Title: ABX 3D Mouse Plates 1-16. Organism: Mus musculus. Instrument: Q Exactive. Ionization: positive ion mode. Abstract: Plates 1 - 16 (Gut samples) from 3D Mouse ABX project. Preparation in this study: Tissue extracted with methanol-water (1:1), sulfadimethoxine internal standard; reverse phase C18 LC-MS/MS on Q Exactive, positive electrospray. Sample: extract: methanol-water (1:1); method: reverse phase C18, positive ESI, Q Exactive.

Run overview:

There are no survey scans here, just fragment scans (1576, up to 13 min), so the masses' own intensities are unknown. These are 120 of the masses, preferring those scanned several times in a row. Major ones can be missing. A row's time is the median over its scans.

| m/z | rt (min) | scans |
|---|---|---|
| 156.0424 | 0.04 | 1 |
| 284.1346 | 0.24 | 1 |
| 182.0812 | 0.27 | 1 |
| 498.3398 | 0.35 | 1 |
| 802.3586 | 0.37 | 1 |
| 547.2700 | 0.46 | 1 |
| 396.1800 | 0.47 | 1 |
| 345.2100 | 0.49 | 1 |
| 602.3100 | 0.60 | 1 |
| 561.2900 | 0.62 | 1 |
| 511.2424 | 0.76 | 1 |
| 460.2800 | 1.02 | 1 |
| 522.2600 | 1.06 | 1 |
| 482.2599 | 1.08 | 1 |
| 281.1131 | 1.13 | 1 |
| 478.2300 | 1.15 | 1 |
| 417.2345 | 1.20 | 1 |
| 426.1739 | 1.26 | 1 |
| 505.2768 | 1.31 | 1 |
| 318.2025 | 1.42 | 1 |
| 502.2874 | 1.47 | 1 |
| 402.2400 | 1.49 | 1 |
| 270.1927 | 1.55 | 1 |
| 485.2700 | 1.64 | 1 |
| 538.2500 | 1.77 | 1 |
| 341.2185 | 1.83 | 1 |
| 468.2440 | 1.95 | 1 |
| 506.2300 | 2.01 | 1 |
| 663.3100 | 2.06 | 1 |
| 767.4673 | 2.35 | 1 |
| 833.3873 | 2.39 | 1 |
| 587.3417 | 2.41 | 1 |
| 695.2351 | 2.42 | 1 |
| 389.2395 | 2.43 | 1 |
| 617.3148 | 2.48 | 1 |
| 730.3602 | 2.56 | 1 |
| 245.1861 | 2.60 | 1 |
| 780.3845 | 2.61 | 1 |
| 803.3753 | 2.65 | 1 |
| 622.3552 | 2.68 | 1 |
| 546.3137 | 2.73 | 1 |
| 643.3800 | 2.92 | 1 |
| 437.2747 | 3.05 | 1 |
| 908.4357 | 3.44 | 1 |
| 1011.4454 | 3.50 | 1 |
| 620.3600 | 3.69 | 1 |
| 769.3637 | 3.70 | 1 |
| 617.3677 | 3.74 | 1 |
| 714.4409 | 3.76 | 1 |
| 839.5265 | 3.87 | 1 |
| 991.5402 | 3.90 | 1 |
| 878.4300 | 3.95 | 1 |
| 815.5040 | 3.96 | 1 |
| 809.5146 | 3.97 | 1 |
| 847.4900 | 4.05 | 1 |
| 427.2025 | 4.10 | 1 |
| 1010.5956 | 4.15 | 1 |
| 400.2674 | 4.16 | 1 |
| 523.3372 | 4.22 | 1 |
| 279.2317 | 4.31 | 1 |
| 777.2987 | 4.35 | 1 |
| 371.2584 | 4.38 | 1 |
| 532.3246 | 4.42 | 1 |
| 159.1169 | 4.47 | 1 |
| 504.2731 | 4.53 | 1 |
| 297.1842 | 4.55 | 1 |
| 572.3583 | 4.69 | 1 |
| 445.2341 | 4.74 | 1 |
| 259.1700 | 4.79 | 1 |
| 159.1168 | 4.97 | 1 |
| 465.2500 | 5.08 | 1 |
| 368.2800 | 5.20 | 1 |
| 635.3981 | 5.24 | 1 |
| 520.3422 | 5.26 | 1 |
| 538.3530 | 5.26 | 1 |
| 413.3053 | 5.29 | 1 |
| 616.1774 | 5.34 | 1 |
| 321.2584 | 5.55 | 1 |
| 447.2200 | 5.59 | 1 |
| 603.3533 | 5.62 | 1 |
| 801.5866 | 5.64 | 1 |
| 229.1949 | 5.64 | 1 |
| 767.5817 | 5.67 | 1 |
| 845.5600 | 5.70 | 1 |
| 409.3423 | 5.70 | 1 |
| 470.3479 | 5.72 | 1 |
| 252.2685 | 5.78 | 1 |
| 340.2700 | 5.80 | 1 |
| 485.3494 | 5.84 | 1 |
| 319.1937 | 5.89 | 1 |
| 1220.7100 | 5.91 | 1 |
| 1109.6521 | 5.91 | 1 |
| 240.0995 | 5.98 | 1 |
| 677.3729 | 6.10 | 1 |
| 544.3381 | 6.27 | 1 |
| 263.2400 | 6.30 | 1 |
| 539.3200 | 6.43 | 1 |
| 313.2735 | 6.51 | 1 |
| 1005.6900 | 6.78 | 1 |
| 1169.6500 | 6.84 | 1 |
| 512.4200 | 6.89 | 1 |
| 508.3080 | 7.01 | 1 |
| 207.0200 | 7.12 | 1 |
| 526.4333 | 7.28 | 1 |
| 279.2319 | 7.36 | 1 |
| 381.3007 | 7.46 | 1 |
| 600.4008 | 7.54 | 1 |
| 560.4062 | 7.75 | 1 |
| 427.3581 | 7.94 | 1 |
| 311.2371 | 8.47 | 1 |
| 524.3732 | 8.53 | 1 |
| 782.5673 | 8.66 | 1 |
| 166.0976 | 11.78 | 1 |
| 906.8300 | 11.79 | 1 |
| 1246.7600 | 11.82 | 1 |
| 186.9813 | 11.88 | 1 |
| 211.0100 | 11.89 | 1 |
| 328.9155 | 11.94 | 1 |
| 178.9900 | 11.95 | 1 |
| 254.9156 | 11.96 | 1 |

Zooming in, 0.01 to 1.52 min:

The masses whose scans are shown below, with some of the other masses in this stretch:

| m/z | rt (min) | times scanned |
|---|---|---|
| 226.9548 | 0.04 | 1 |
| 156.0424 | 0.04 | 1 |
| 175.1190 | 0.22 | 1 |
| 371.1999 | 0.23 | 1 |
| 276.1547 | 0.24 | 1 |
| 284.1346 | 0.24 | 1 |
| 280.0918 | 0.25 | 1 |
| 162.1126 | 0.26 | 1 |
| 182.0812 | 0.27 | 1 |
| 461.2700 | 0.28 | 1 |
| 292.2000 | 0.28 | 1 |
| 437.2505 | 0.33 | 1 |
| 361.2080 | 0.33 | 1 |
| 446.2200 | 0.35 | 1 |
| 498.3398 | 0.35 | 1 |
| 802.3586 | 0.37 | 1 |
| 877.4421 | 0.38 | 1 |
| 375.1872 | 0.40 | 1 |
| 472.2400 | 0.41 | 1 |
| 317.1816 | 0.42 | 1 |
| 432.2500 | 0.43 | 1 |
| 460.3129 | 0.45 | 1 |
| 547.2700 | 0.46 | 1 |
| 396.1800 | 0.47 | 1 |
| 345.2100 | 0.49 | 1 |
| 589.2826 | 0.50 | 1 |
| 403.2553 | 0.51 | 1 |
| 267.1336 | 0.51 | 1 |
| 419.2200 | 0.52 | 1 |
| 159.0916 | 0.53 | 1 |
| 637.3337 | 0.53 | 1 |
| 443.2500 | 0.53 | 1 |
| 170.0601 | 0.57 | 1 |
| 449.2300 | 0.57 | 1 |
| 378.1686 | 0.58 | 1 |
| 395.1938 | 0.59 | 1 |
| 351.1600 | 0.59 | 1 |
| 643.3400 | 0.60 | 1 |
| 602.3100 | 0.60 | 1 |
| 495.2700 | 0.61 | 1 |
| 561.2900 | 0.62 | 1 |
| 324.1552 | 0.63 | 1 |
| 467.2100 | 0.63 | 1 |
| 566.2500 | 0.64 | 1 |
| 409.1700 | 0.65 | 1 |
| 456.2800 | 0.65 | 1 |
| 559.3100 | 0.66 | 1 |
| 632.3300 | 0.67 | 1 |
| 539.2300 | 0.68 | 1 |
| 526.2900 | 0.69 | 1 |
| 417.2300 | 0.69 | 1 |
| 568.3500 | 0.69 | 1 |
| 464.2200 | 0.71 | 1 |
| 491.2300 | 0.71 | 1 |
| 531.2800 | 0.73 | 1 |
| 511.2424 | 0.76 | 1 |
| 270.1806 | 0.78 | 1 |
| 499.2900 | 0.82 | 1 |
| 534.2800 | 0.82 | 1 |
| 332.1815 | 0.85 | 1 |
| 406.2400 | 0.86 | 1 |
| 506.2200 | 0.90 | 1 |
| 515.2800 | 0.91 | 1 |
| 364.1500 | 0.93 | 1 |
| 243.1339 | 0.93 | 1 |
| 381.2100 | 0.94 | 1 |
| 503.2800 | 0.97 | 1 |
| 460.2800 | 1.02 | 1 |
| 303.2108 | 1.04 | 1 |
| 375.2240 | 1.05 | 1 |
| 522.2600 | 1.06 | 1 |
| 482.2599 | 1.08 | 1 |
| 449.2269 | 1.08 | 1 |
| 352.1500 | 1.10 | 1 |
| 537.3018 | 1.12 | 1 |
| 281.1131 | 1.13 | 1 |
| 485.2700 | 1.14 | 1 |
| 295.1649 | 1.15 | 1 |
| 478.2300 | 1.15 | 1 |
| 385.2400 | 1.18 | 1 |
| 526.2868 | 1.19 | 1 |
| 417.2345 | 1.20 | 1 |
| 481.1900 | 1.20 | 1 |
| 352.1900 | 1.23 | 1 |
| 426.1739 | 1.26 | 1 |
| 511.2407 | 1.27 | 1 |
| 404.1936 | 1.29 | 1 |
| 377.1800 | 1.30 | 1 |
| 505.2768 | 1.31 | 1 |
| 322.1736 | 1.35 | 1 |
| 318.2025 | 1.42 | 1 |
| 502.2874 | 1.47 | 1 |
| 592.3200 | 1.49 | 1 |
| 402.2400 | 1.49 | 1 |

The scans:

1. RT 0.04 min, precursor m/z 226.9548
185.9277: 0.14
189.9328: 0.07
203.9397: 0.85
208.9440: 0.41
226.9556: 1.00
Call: Reads as inorganic or metal-containing ion.

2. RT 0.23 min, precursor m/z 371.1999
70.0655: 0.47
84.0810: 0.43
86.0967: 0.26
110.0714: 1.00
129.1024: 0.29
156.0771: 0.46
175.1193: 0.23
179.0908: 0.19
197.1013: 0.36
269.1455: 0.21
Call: Low-mass fragments fit 156.0771 C6H10N3O2+, 129.1024 C6H13N2O+, 110.0714 C5H8N3+, 86.0967 C5H12N+, 84.0810 C5H10N+, 70.0655 C4H8N+. Commonly read as 110.0714 (histidine immonium), 86.0967 (leucine or isoleucine immonium), 84.0810 (lysine or pipecolate immonium), though other structures fit.

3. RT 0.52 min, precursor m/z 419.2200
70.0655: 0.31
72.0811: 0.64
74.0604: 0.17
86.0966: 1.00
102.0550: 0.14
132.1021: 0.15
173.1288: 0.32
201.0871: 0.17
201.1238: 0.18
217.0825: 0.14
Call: Low-mass fragments fit 173.1288 C8H17N2O2+, 132.1021 C6H14NO2+, 102.0550 C4H8NO2+, 86.0966 C5H12N+, 74.0604 C3H8NO+, 72.0811 C4H10N+, 70.0655 C4H8N+. Commonly read as 86.0966 (leucine or isoleucine immonium), 70.0655 (proline immonium), though other structures fit. Candidate ion formulas, none certain: C19H35N2O6S+, score 0.08.

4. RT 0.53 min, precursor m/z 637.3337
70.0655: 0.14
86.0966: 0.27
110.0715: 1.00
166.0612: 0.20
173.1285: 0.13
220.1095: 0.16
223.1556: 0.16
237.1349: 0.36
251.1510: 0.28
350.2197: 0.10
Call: Low-mass fragments fit 173.1285 C8H17N2O2+, 110.0715 C5H8N3+, 86.0966 C5H12N+, 70.0655 C4H8N+. Commonly read as 110.0715 (histidine immonium), 86.0966 (leucine or isoleucine immonium), though other structures fit.

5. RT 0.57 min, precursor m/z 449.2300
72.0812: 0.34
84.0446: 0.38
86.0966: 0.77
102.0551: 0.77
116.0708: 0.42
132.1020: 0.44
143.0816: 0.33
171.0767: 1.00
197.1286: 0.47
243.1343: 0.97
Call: Low-mass fragments fit 171.0767 C7H11N2O3+, 143.0816 C6H11N2O2+, 132.1020 C6H14NO2+, 116.0708 C5H10NO2+, 102.0551 C4H8NO2+, 86.0966 C5H12N+, 84.0446 C4H6NO+, 72.0812 C4H10N+. Commonly read as 86.0966 (leucine or isoleucine immonium), 84.0446 (glutamate or glutamine fragment), though other structures fit.

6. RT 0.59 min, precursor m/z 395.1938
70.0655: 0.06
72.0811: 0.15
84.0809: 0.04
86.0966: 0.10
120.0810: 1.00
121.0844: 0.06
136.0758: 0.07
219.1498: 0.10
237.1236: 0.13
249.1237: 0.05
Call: Low-mass fragments fit 136.0758 C8H10NO+, 120.0810 C8H10N+, 86.0966 C5H12N+, 72.0811 C4H10N+, 70.0655 C4H8N+. Commonly read as 120.0810 (phenylalanine immonium), though other structures fit. Candidate ion formulas, none certain: C18H27N4O6+, score 0.15.

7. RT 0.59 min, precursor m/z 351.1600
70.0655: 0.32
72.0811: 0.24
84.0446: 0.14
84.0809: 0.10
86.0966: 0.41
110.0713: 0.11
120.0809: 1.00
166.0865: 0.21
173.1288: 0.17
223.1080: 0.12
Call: Low-mass fragments fit 173.1288 C8H17N2O2+, 120.0809 C8H10N+, 110.0713 C5H8N3+, 86.0966 C5H12N+, 84.0809 C5H10N+, 84.0446 C4H6NO+, 72.0811 C4H10N+, 70.0655 C4H8N+. Commonly read as 120.0809 (phenylalanine immonium), 86.0966 (leucine or isoleucine immonium), 70.0655 (proline immonium), though other structures fit. Candidate ion formulas, none certain: C15H23N6O2S+, score 0.30.

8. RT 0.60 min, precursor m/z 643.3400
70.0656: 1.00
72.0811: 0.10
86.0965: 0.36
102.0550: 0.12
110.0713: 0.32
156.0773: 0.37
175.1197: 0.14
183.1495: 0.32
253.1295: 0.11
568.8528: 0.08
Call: Low-mass fragments fit 156.0773 C6H10N3O2+, 110.0713 C5H8N3+, 102.0550 C4H8NO2+, 86.0965 C5H12N+, 72.0811 C4H10N+, 70.0656 C4H8N+. Commonly read as 110.0713 (histidine immonium), 86.0965 (leucine or isoleucine immonium), 70.0656 (proline immonium), though other structures fit.

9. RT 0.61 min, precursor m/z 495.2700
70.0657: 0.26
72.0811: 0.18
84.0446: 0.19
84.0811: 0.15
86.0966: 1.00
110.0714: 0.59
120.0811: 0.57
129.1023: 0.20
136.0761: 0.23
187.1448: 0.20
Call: Low-mass fragments fit 136.0761 C8H10NO+, 129.1023 C6H13N2O+, 120.0811 C8H10N+, 110.0714 C5H8N3+, 86.0966 C5H12N+, 84.0811 C5H10N+, 84.0446 C4H6NO+, 72.0811 C4H10N+, 70.0657 C4H8N+. Commonly read as 136.0761 (tyrosine immonium), 120.0811 (phenylalanine immonium), 110.0714 (histidine immonium), though other structures fit.

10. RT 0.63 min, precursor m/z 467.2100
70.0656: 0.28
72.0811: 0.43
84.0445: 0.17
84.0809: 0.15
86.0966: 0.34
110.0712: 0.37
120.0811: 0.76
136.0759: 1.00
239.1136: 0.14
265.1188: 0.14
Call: Candidate ion formulas, none certain: C16H31N6O10+, score 0.54. Top candidate: [M+H]+ of C16H30N6O10. Assuming C16H31N6O10+: assigned ions: 265.1188 C13H17N2O4+, 136.0759 C8H10NO+, 120.0811 C8H10N+, 110.0712 C5H8N3+, 86.0966 C5H12N+, 84.0809 C5H10N+, 84.0445 C4H6NO+, 72.0811 C4H10N+, 70.0656 C4H8N+.

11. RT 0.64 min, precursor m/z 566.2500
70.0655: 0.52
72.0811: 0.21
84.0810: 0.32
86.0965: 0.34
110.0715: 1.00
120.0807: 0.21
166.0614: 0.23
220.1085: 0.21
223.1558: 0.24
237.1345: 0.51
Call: Low-mass fragments fit 120.0807 C8H10N+, 110.0715 C5H8N3+, 86.0965 C5H12N+, 84.0810 C5H10N+, 72.0811 C4H10N+, 70.0655 C4H8N+. Commonly read as 120.0807 (phenylalanine immonium), 110.0715 (histidine immonium), 86.0965 (leucine or isoleucine immonium), though other structures fit. Candidate ion formulas, none certain: C30H36N3O8+, score 0.14.

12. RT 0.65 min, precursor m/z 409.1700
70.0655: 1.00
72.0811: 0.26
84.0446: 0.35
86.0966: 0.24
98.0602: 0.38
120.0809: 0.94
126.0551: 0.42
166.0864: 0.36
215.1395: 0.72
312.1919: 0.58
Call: Tentatively Gln-Asp-Phe, NC(=O)CCC(N)C(=O)NC(CC(=O)O)C(=O)NC(Cc1ccccc1)C(=O)O or a related isomer (C18H24N4O7, [M+H]+). Class: Polypeptides.
Annotated peaks:
  70.0655 C4H8N+
  72.0811 C4H10N+
  84.0446 C4H6NO+
  86.0966 C5H12N+
  98.0602 C5H8NO+
  120.0809 C8H10N+
  126.0551 C6H8NO2+
  166.0864 C9H12NO2+
  215.1395 C10H19N2O3+

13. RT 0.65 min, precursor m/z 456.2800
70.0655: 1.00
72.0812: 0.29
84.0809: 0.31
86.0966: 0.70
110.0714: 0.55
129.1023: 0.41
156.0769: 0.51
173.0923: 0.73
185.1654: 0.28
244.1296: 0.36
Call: Best ion formula, uncertain: C21H38N5O6+.
Annotated peaks:
  70.0655 C4H8N+
  72.0812 C4H10N+
  84.0809 C5H10N+
  86.0966 C5H12N+
  110.0714 C5H8N3+
  129.1023 C6H13N2O+
  156.0769 C6H10N3O2+
  173.0923 C7H13N2O3+
  185.1654 C10H21N2O+
  244.1296 C10H18N3O4+

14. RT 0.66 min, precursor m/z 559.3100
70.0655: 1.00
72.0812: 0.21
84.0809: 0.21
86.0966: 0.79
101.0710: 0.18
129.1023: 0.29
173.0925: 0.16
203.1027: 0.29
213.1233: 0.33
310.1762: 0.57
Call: Best ion formula, uncertain: C24H43N6O9+.
Annotated peaks:
  70.0655 C4H8N+
  72.0812 C4H10N+
  84.0809 C5H10N+
  86.0966 C5H12N+
  101.0710 C4H9N2O+
  129.1023 C6H13N2O+
  173.0925 C7H13N2O3+
  203.1027 C8H15N2O4+
  213.1233 C10H17N2O3+
  310.1762 C15H24N3O4+

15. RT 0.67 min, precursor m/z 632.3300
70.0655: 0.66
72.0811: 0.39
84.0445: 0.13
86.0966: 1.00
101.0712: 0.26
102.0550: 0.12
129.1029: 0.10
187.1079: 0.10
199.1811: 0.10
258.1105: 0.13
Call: Low-mass fragments fit 129.1029 C6H13N2O+, 102.0550 C4H8NO2+, 101.0712 C4H9N2O+, 86.0966 C5H12N+, 84.0445 C4H6NO+, 72.0811 C4H10N+, 70.0655 C4H8N+. Commonly read as 86.0966 (leucine or isoleucine immonium), 70.0655 (proline immonium), though other structures fit. Candidate ion formulas, none certain: C34H47N3NaO7+, score 0.40.

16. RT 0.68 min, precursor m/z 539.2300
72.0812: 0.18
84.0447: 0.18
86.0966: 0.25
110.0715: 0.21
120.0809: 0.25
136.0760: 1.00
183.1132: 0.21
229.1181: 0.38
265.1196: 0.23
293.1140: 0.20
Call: Low-mass fragments fit 136.0760 C8H10NO+, 120.0809 C8H10N+, 110.0715 C5H8N3+, 86.0966 C5H12N+, 84.0447 C4H6NO+, 72.0812 C4H10N+. Commonly read as 136.0760 (tyrosine immonium), 120.0809 (phenylalanine immonium), 110.0715 (histidine immonium), though other structures fit.

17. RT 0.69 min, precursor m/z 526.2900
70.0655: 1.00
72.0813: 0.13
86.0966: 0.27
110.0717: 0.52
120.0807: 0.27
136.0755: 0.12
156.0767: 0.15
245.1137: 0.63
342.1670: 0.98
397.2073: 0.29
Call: Tentatively CCC(C)C(N)C(=O)NC(C)C(=O)N1CCCC1C(=O)N1CCCC1C(=O)NC(CCC(=O)O)C(=O)O or a related isomer (C24H39N5O8, [M+H]+).
Chance of each structure for C24H39N5O8 [M+H]+:
  CCC(C)C(N)C(=O)NC(C)C(=O)N1CCCC1C(=O)N1CCCC1C(=O)NC(CCC(=O)O)C(=O)O 0.21
  CC(C)CC(N)C(=O)NC(C)C(=O)N1CCCC1C(=O)N1CCCC1C(=O)NC(CCC(=O)O)C(=O)O (in silico) 0.03
  none of these 0.76
Annotated peaks:
  70.0655 C4H8N+
  72.0813 C4H10N+
  86.0966 C5H12N+
  110.0717 C5H8N3+
  120.0807 C8H10N+
  136.0755 C8H10NO+
  156.0767 C6H10N3O2+
  245.1137 C10H17N2O5+
  342.1670 C15H24N3O6+
  397.2073 C18H29N4O6+

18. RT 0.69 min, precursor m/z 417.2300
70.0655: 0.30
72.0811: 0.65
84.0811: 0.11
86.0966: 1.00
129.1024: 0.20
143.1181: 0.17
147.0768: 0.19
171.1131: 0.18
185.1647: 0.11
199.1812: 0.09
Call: Low-mass fragments fit 171.1131 C8H15N2O2+, 147.0768 C5H11N2O3+, 143.1181 C7H15N2O+, 129.1024 C6H13N2O+, 86.0966 C5H12N+, 84.0811 C5H10N+, 72.0811 C4H10N+, 70.0655 C4H8N+. Commonly read as 86.0966 (leucine or isoleucine immonium), 70.0655 (proline immonium), though other structures fit.

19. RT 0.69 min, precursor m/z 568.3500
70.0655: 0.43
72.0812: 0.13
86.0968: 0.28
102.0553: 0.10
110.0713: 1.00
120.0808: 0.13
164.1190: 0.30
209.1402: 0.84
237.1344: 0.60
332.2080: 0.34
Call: Low-mass fragments fit 120.0808 C8H10N+, 110.0713 C5H8N3+, 102.0553 C4H8NO2+, 86.0968 C5H12N+, 72.0812 C4H10N+, 70.0655 C4H8N+. Commonly read as 110.0713 (histidine immonium), 86.0968 (leucine or isoleucine immonium), 70.0655 (proline immonium), though other structures fit. Candidate ion formulas, none certain: C31H46N5O5+, score 0.10.

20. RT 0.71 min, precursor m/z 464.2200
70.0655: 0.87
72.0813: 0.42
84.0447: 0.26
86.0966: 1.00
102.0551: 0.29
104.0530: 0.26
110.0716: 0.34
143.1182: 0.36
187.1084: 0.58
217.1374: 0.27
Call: Low-mass fragments fit 143.1182 C7H15N2O+, 110.0716 C5H8N3+, 102.0551 C4H8NO2+, 86.0966 C5H12N+, 84.0447 C4H6NO+, 72.0813 C4H10N+, 70.0655 C4H8N+. Commonly read as 110.0716 (histidine immonium), 86.0966 (leucine or isoleucine immonium), 84.0447 (glutamate or glutamine fragment), though other structures fit.

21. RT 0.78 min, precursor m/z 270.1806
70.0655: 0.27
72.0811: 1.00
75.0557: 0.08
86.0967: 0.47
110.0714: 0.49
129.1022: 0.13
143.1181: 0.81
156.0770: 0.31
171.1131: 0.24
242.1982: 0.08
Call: Best ion formula, uncertain: C13H24N3O3+. Another ion of the same compound would help confirm this.
Annotated peaks:
  70.0655 C4H8N+
  72.0811 C4H10N+
  75.0557 C2H7N2O+
  86.0967 C5H12N+
  110.0714 C5H8N3+
  129.1022 C6H13N2O+
  143.1181 C7H15N2O+
  156.0770 C6H10N3O2+
  171.1131 C8H15N2O2+ (loss of C5H9NO)

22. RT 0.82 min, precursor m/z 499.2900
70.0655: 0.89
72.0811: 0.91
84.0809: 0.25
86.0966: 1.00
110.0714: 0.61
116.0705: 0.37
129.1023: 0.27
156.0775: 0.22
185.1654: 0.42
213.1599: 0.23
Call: Low-mass fragments fit 129.1023 C6H13N2O+, 116.0705 C5H10NO2+, 110.0714 C5H8N3+, 86.0966 C5H12N+, 84.0809 C5H10N+, 72.0811 C4H10N+, 70.0655 C4H8N+. Commonly read as 110.0714 (histidine immonium), 86.0966 (leucine or isoleucine immonium), 84.0809 (lysine or pipecolate immonium), though other structures fit.

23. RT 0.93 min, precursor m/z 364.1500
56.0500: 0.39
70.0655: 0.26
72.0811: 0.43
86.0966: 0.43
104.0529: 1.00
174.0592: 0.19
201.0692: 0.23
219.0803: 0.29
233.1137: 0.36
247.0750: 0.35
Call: Best ion formula, uncertain: C17H22N3O6+. Another ion of the same compound would help confirm this.
Annotated peaks:
  56.0500 C3H6N+
  70.0655 C4H8N+
  72.0811 C4H10N+
  86.0966 C5H12N+
  201.0692 C16H9+
  219.0803 C16H11O+
  233.1137 C9H17N2O5+
  247.0750 C15H9N3O+•

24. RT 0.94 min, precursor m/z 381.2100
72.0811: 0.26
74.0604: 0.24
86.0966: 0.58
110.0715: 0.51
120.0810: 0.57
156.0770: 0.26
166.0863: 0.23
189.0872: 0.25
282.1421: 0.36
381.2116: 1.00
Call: Best ion formula, uncertain: C16H30N4NaO5+. Another ion of the same compound would help confirm this.
Annotated peaks:
  72.0811 C4H10N+
  74.0604 C3H8NO+
  86.0966 C5H12N+
  110.0715 C5H8N3+
  120.0810 C8H10N+
  156.0770 C6H10N3O2+
  166.0863 C9H12NO2+
  189.0872 C7H13N2O4+
  282.1421 C11H21N3NaO4+ (loss of C5H9NO)
  381.2116 C16H30N4NaO5+ (precursor)

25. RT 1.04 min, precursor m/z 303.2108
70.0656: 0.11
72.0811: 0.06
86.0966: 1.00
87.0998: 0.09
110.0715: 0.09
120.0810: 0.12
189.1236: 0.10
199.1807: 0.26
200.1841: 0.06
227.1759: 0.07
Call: C14H28N3O4+; most likely C14H27N3O4 as [M+H]+. No structure assigned. The selected precursor is its M+1 isotope peak.

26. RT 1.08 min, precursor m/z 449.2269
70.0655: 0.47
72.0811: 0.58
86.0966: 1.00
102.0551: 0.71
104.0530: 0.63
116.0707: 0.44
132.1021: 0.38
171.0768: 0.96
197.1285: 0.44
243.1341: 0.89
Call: Low-mass fragments fit 171.0768 C7H11N2O3+, 132.1021 C6H14NO2+, 116.0707 C5H10NO2+, 102.0551 C4H8NO2+, 86.0966 C5H12N+, 72.0811 C4H10N+, 70.0655 C4H8N+. Commonly read as 86.0966 (leucine or isoleucine immonium), 70.0655 (proline immonium), though other structures fit.

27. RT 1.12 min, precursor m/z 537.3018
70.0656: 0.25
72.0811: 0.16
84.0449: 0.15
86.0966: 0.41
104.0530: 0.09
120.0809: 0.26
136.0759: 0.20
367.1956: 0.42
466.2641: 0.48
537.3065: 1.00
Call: Low-mass fragments fit 136.0759 C8H10NO+, 120.0809 C8H10N+, 86.0966 C5H12N+, 84.0449 C4H6NO+, 72.0811 C4H10N+, 70.0656 C4H8N+. Commonly read as 136.0759 (tyrosine immonium), 120.0809 (phenylalanine immonium), 86.0966 (leucine or isoleucine immonium), though other structures fit. Candidate ion formulas, none certain: C24H45N2O11+, score 0.44.

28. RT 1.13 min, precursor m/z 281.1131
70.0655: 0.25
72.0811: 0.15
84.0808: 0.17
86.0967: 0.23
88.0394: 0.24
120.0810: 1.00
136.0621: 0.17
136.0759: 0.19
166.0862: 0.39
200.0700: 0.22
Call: [M+H]+ of C13H16N2O5; probably Asp-Phe, NC(CC(=O)O)C(=O)NC(Cc1ccccc1)C(=O)O or a near isomer. Class: Carboxylic acids and derivatives.
Annotated peaks:
  70.0655 C4H8N+
  72.0811 C4H10N+
  84.0808 C5H10N+
  86.0967 C5H12N+
  88.0394 C3H6NO2+
  120.0810 C8H10N+
  136.0759 C8H10NO+
  166.0862 C9H12NO2+
  200.0700 C12H10NO2+

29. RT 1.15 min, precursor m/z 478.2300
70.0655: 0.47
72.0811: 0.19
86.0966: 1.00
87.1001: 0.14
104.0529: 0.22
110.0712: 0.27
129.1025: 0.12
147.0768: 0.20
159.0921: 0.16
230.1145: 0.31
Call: Low-mass fragments fit 159.0921 C10H11N2+, 147.0768 C5H11N2O3+, 129.1025 C6H13N2O+, 110.0712 C5H8N3+, 86.0966 C5H12N+, 72.0811 C4H10N+, 70.0655 C4H8N+. Commonly read as 159.0921 (tryptophan immonium), 110.0712 (histidine immonium), 86.0966 (leucine or isoleucine immonium), though other structures fit. Candidate ion formulas, none certain: C22H32N5O7+, score 0.16.

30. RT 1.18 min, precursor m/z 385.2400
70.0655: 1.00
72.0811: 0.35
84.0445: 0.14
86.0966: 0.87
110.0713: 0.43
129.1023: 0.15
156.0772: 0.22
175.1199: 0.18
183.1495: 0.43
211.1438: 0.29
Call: Low-mass fragments fit 156.0772 C6H10N3O2+, 129.1023 C6H13N2O+, 110.0713 C5H8N3+, 86.0966 C5H12N+, 84.0445 C4H6NO+, 72.0811 C4H10N+, 70.0655 C4H8N+. Commonly read as 110.0713 (histidine immonium), 86.0966 (leucine or isoleucine immonium), 70.0655 (proline immonium), though other structures fit.

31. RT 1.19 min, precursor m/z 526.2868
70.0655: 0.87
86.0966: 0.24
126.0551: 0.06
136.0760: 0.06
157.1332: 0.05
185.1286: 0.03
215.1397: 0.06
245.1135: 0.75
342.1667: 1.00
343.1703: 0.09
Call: Tentatively CCC(C)C(N)C(=O)NC(C)C(=O)N1CCCC1C(=O)N1CCCC1C(=O)NC(CCC(=O)O)C(=O)O or a related isomer (C24H39N5O8, [M+H]+). Class: Polypeptides.
Chance of each structure for C24H39N5O8 [M+H]+:
  CCC(C)C(N)C(=O)NC(C)C(=O)N1CCCC1C(=O)N1CCCC1C(=O)NC(CCC(=O)O)C(=O)O 0.21
  CC(C)CC(N)C(=O)NC(C)C(=O)N1CCCC1C(=O)N1CCCC1C(=O)NC(CCC(=O)O)C(=O)O (in silico) 0.03
  none of these 0.76
Annotated peaks:
  70.0655 C4H8N+
  86.0966 C5H12N+
  126.0551 C6H8NO2+
  136.0760 C8H10NO+
  157.1332 C8H17N2O+
  215.1397 C10H19N2O3+
  245.1135 C10H17N2O5+
  342.1667 C15H24N3O6+

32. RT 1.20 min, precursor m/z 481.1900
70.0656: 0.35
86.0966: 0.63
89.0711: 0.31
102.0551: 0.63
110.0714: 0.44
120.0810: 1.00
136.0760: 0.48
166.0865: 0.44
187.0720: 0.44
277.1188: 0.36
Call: Low-mass fragments fit 136.0760 C8H10NO+, 120.0810 C8H10N+, 110.0714 C5H8N3+, 102.0551 C4H8NO2+, 89.0711 C3H9N2O+, 86.0966 C5H12N+, 70.0656 C4H8N+. Commonly read as 136.0760 (tyrosine immonium), 120.0810 (phenylalanine immonium), 110.0714 (histidine immonium), though other structures fit.

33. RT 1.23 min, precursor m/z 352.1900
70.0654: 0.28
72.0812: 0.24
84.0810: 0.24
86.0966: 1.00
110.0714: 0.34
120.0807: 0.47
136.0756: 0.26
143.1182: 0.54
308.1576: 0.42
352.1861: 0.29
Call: Best ion formula, uncertain: C14H30N3O5S+. Another ion of the same compound would help confirm this.
Annotated peaks:
  70.0654 C4H8N+
  72.0812 C4H10N+
  84.0810 C5H10N+
  86.0966 C5H12N+
  110.0714 C5H8N3+
  120.0807 C8H10N+
  136.0756 C8H10NO+
  143.1182 C7H15N2O+

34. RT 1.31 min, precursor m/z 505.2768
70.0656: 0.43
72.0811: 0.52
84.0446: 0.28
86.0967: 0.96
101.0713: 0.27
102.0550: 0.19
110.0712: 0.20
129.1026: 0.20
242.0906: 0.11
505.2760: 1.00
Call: Low-mass fragments fit 129.1026 C6H13N2O+, 110.0712 C5H8N3+, 102.0550 C4H8NO2+, 101.0713 C4H9N2O+, 86.0967 C5H12N+, 84.0446 C4H6NO+, 72.0811 C4H10N+, 70.0656 C4H8N+. Commonly read as 110.0712 (histidine immonium), 86.0967 (leucine or isoleucine immonium), 84.0446 (glutamate or glutamine fragment), though other structures fit. Candidate ion formulas, none certain: C24H45N2O5S2+, score 0.20.

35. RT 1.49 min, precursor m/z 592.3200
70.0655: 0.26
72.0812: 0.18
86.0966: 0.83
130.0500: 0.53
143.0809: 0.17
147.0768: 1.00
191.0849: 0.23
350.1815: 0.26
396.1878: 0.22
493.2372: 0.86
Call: Low-mass fragments fit 147.0768 C5H11N2O3+, 130.0500 C5H8NO3+, 86.0966 C5H12N+, 72.0812 C4H10N+, 70.0655 C4H8N+. Commonly read as 86.0966 (leucine or isoleucine immonium), 70.0655 (proline immonium), though other structures fit.

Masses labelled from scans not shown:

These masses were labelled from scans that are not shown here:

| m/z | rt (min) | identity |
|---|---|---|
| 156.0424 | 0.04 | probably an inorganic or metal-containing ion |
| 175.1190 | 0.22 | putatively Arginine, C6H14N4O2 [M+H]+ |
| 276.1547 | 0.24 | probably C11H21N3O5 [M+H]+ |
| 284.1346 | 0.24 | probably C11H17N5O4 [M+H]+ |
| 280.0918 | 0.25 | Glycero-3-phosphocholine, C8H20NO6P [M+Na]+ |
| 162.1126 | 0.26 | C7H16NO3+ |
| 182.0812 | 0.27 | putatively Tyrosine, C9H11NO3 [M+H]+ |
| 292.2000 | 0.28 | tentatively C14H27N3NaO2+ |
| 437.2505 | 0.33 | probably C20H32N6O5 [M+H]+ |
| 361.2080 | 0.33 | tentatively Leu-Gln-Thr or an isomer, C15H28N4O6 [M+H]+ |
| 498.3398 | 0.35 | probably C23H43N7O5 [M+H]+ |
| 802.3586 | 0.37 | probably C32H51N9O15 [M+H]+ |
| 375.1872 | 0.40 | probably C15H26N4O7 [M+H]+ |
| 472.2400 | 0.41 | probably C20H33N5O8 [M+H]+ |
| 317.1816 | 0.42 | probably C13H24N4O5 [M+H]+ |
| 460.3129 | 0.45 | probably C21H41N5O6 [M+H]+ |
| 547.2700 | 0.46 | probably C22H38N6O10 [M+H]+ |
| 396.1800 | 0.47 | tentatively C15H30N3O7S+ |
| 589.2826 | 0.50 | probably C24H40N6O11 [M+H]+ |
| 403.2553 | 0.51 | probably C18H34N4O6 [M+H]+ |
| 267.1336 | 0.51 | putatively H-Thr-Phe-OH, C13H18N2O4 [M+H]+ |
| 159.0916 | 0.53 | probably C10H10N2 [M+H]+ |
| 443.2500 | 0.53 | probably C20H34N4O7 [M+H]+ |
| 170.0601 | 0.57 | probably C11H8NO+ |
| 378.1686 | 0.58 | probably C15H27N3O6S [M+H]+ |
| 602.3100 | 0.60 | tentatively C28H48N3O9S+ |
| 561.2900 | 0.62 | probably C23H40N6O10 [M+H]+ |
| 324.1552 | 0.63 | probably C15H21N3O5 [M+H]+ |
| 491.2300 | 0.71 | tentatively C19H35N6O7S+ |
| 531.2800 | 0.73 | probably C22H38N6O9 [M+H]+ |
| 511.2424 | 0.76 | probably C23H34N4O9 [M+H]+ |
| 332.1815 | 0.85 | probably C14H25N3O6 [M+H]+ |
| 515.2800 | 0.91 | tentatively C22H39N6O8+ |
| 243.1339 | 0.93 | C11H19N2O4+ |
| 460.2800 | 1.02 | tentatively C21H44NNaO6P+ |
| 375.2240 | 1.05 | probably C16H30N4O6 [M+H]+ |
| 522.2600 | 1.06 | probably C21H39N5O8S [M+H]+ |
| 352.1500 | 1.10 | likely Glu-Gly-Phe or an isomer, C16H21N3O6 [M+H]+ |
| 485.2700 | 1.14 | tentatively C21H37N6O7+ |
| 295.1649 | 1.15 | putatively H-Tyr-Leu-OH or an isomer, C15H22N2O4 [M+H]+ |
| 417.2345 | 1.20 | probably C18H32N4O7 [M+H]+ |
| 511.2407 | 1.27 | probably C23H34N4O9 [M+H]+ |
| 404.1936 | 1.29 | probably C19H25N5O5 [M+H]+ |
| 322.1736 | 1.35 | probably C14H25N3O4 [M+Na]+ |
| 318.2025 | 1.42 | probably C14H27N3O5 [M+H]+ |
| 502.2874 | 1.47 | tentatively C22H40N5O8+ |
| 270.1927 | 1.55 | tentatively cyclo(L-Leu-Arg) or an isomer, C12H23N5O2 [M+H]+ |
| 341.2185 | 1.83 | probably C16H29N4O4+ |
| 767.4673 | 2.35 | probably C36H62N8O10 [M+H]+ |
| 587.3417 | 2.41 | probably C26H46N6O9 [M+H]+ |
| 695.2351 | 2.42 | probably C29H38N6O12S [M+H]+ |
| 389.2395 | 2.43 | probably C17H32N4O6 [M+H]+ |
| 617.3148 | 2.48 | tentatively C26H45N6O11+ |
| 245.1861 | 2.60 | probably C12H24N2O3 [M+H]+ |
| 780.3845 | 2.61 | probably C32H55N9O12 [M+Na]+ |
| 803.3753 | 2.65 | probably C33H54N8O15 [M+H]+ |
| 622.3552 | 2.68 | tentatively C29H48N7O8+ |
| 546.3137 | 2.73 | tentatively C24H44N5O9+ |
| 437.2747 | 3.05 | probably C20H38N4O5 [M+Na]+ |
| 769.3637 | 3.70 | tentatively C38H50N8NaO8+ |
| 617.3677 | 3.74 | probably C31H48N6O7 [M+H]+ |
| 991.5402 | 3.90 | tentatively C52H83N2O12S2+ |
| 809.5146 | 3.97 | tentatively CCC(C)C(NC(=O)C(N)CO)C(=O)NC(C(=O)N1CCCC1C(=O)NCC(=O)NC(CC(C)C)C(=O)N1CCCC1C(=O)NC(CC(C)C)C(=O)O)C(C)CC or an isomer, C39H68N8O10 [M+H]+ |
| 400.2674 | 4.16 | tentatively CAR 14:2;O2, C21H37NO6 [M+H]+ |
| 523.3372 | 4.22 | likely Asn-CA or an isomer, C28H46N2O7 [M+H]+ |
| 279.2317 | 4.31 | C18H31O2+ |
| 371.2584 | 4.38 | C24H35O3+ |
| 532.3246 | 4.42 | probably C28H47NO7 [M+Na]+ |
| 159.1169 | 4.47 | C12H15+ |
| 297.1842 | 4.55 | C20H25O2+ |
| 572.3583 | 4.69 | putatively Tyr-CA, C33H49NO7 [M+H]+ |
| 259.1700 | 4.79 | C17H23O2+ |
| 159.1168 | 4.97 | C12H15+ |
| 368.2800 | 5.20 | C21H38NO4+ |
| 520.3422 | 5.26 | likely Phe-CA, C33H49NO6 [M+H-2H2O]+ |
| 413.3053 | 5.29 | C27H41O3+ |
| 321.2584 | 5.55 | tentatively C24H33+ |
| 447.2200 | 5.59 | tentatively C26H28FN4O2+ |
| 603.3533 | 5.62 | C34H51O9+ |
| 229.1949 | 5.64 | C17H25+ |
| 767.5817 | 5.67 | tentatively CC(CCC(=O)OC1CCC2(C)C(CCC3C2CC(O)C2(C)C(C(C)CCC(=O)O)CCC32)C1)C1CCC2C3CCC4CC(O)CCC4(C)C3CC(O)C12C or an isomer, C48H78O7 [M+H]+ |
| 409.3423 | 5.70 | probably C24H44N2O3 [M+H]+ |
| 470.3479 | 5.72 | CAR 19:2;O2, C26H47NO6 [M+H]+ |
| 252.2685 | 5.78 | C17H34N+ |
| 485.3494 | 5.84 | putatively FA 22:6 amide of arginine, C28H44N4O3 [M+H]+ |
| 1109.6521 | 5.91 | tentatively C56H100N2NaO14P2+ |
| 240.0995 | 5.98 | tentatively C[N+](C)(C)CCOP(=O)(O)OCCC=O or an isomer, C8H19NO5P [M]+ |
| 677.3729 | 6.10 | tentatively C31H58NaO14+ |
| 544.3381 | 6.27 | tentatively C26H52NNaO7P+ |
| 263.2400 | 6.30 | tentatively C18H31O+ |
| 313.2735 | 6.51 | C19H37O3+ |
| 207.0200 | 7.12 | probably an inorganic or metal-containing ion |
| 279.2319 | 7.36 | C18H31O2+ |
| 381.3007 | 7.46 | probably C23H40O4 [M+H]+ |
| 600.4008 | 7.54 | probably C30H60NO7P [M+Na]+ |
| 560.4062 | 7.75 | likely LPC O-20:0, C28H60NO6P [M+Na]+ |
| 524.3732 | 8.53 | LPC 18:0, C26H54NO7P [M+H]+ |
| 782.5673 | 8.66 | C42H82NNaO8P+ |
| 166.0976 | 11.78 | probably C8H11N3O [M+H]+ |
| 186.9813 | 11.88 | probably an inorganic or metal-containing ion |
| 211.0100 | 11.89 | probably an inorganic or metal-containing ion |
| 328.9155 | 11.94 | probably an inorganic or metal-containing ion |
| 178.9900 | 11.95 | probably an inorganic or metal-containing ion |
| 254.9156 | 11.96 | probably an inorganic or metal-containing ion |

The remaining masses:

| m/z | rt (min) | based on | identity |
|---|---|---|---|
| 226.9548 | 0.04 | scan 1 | probably an inorganic or metal-containing ion |
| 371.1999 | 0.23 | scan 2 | unassigned |
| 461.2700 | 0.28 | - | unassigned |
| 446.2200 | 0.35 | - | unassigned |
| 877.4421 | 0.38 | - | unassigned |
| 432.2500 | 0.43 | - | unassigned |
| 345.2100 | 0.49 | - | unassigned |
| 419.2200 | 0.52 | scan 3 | unassigned |
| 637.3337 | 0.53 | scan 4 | unassigned |
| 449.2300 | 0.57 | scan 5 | unassigned |
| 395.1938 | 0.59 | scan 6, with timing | probably [M+NH4]+ of the molecule that gives 378.1686 (C15H27N3O6S) |
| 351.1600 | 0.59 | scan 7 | unassigned |
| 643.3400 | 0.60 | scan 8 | unassigned |
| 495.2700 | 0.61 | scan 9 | unassigned |
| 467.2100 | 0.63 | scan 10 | unassigned |
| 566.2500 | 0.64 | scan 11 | unassigned |
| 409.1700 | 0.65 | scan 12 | tentatively Gln-Asp-Phe or an isomer, C18H24N4O7 [M+H]+ |
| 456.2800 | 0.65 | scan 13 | tentatively C21H38N5O6+ |
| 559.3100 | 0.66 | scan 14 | tentatively C24H43N6O9+ |
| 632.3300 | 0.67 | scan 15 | unassigned |
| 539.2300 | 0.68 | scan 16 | unassigned |
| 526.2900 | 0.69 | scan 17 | tentatively CCC(C)C(N)C(=O)NC(C)C(=O)N1CCCC1C(=O)N1CCCC1C(=O)NC(CCC(=O)O)C(=O)O or an isomer, C24H39N5O8 [M+H]+ |
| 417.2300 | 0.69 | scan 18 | unassigned |
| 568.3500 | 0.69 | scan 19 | unassigned |
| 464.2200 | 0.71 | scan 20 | unassigned |
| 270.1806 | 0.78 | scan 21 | tentatively C13H24N3O3+ |
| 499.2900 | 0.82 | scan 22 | unassigned |
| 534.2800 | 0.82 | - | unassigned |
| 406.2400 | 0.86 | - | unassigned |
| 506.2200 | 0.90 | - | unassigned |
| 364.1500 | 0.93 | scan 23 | tentatively C17H22N3O6+ |
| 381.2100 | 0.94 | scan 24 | tentatively C16H30N4NaO5+ |
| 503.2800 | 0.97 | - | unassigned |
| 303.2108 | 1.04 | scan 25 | perhaps an isotope peak of C14H28N3O4+ |
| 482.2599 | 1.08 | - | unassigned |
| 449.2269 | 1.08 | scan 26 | unassigned |
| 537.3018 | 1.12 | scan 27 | unassigned |
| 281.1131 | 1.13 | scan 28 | likely Asp-Phe or an isomer, C13H16N2O5 [M+H]+ |
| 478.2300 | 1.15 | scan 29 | unassigned |
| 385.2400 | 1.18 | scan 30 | unassigned |
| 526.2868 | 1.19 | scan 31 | tentatively CCC(C)C(N)C(=O)NC(C)C(=O)N1CCCC1C(=O)N1CCCC1C(=O)NC(CCC(=O)O)C(=O)O or an isomer, C24H39N5O8 [M+H]+ |
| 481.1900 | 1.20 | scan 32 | unassigned |
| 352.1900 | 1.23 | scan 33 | tentatively C14H30N3O5S+ |
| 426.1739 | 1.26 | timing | probably [M+Na]+ of the molecule that gives 404.1936 (C19H25N5O5) |
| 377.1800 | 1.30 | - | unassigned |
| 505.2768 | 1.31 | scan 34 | unassigned |
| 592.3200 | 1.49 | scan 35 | unassigned |
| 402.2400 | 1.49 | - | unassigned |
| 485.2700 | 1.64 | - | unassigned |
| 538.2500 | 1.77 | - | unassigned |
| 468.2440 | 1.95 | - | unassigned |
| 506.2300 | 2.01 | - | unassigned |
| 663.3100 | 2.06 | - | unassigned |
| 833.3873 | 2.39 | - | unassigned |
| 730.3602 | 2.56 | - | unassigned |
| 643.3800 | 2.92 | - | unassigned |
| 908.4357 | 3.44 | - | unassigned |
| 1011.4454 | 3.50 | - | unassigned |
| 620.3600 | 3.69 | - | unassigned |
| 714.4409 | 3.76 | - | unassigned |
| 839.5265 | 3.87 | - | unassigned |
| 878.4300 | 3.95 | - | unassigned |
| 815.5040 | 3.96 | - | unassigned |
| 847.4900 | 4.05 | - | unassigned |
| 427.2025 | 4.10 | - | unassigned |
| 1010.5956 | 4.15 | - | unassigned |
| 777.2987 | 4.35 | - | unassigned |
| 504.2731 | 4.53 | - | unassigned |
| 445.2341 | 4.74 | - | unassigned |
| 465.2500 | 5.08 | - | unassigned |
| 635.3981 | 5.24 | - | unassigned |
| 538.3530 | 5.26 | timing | probably [M+H-H2O]+ of the molecule that gives 520.3422 (likely Phe-CA) |
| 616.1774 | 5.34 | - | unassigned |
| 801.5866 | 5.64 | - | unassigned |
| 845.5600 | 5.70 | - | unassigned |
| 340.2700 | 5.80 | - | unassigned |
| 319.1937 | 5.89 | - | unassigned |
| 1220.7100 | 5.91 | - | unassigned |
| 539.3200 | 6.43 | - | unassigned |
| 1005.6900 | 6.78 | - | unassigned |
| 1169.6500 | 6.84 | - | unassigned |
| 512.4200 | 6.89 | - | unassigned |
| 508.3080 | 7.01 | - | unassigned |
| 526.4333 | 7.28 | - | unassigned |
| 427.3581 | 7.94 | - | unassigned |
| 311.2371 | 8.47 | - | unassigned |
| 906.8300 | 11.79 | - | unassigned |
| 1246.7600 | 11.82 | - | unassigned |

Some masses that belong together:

- At 0.58 min, 2 masses probably come from one molecule, C15H27N3O6S: 378.1686 [M+H]+ and 395.1938 [M+NH4]+.
- At 1.29 min, 2 masses probably come from one molecule, C19H25N5O5: 404.1936 [M+H]+ and 426.1739 [M+Na]+.
- At 5.26 min, 2 masses probably come from one molecule, likely Phe-CA (C33H49NO6): 520.3422 [M+H-2H2O]+ and 538.3530 [M+H-H2O]+.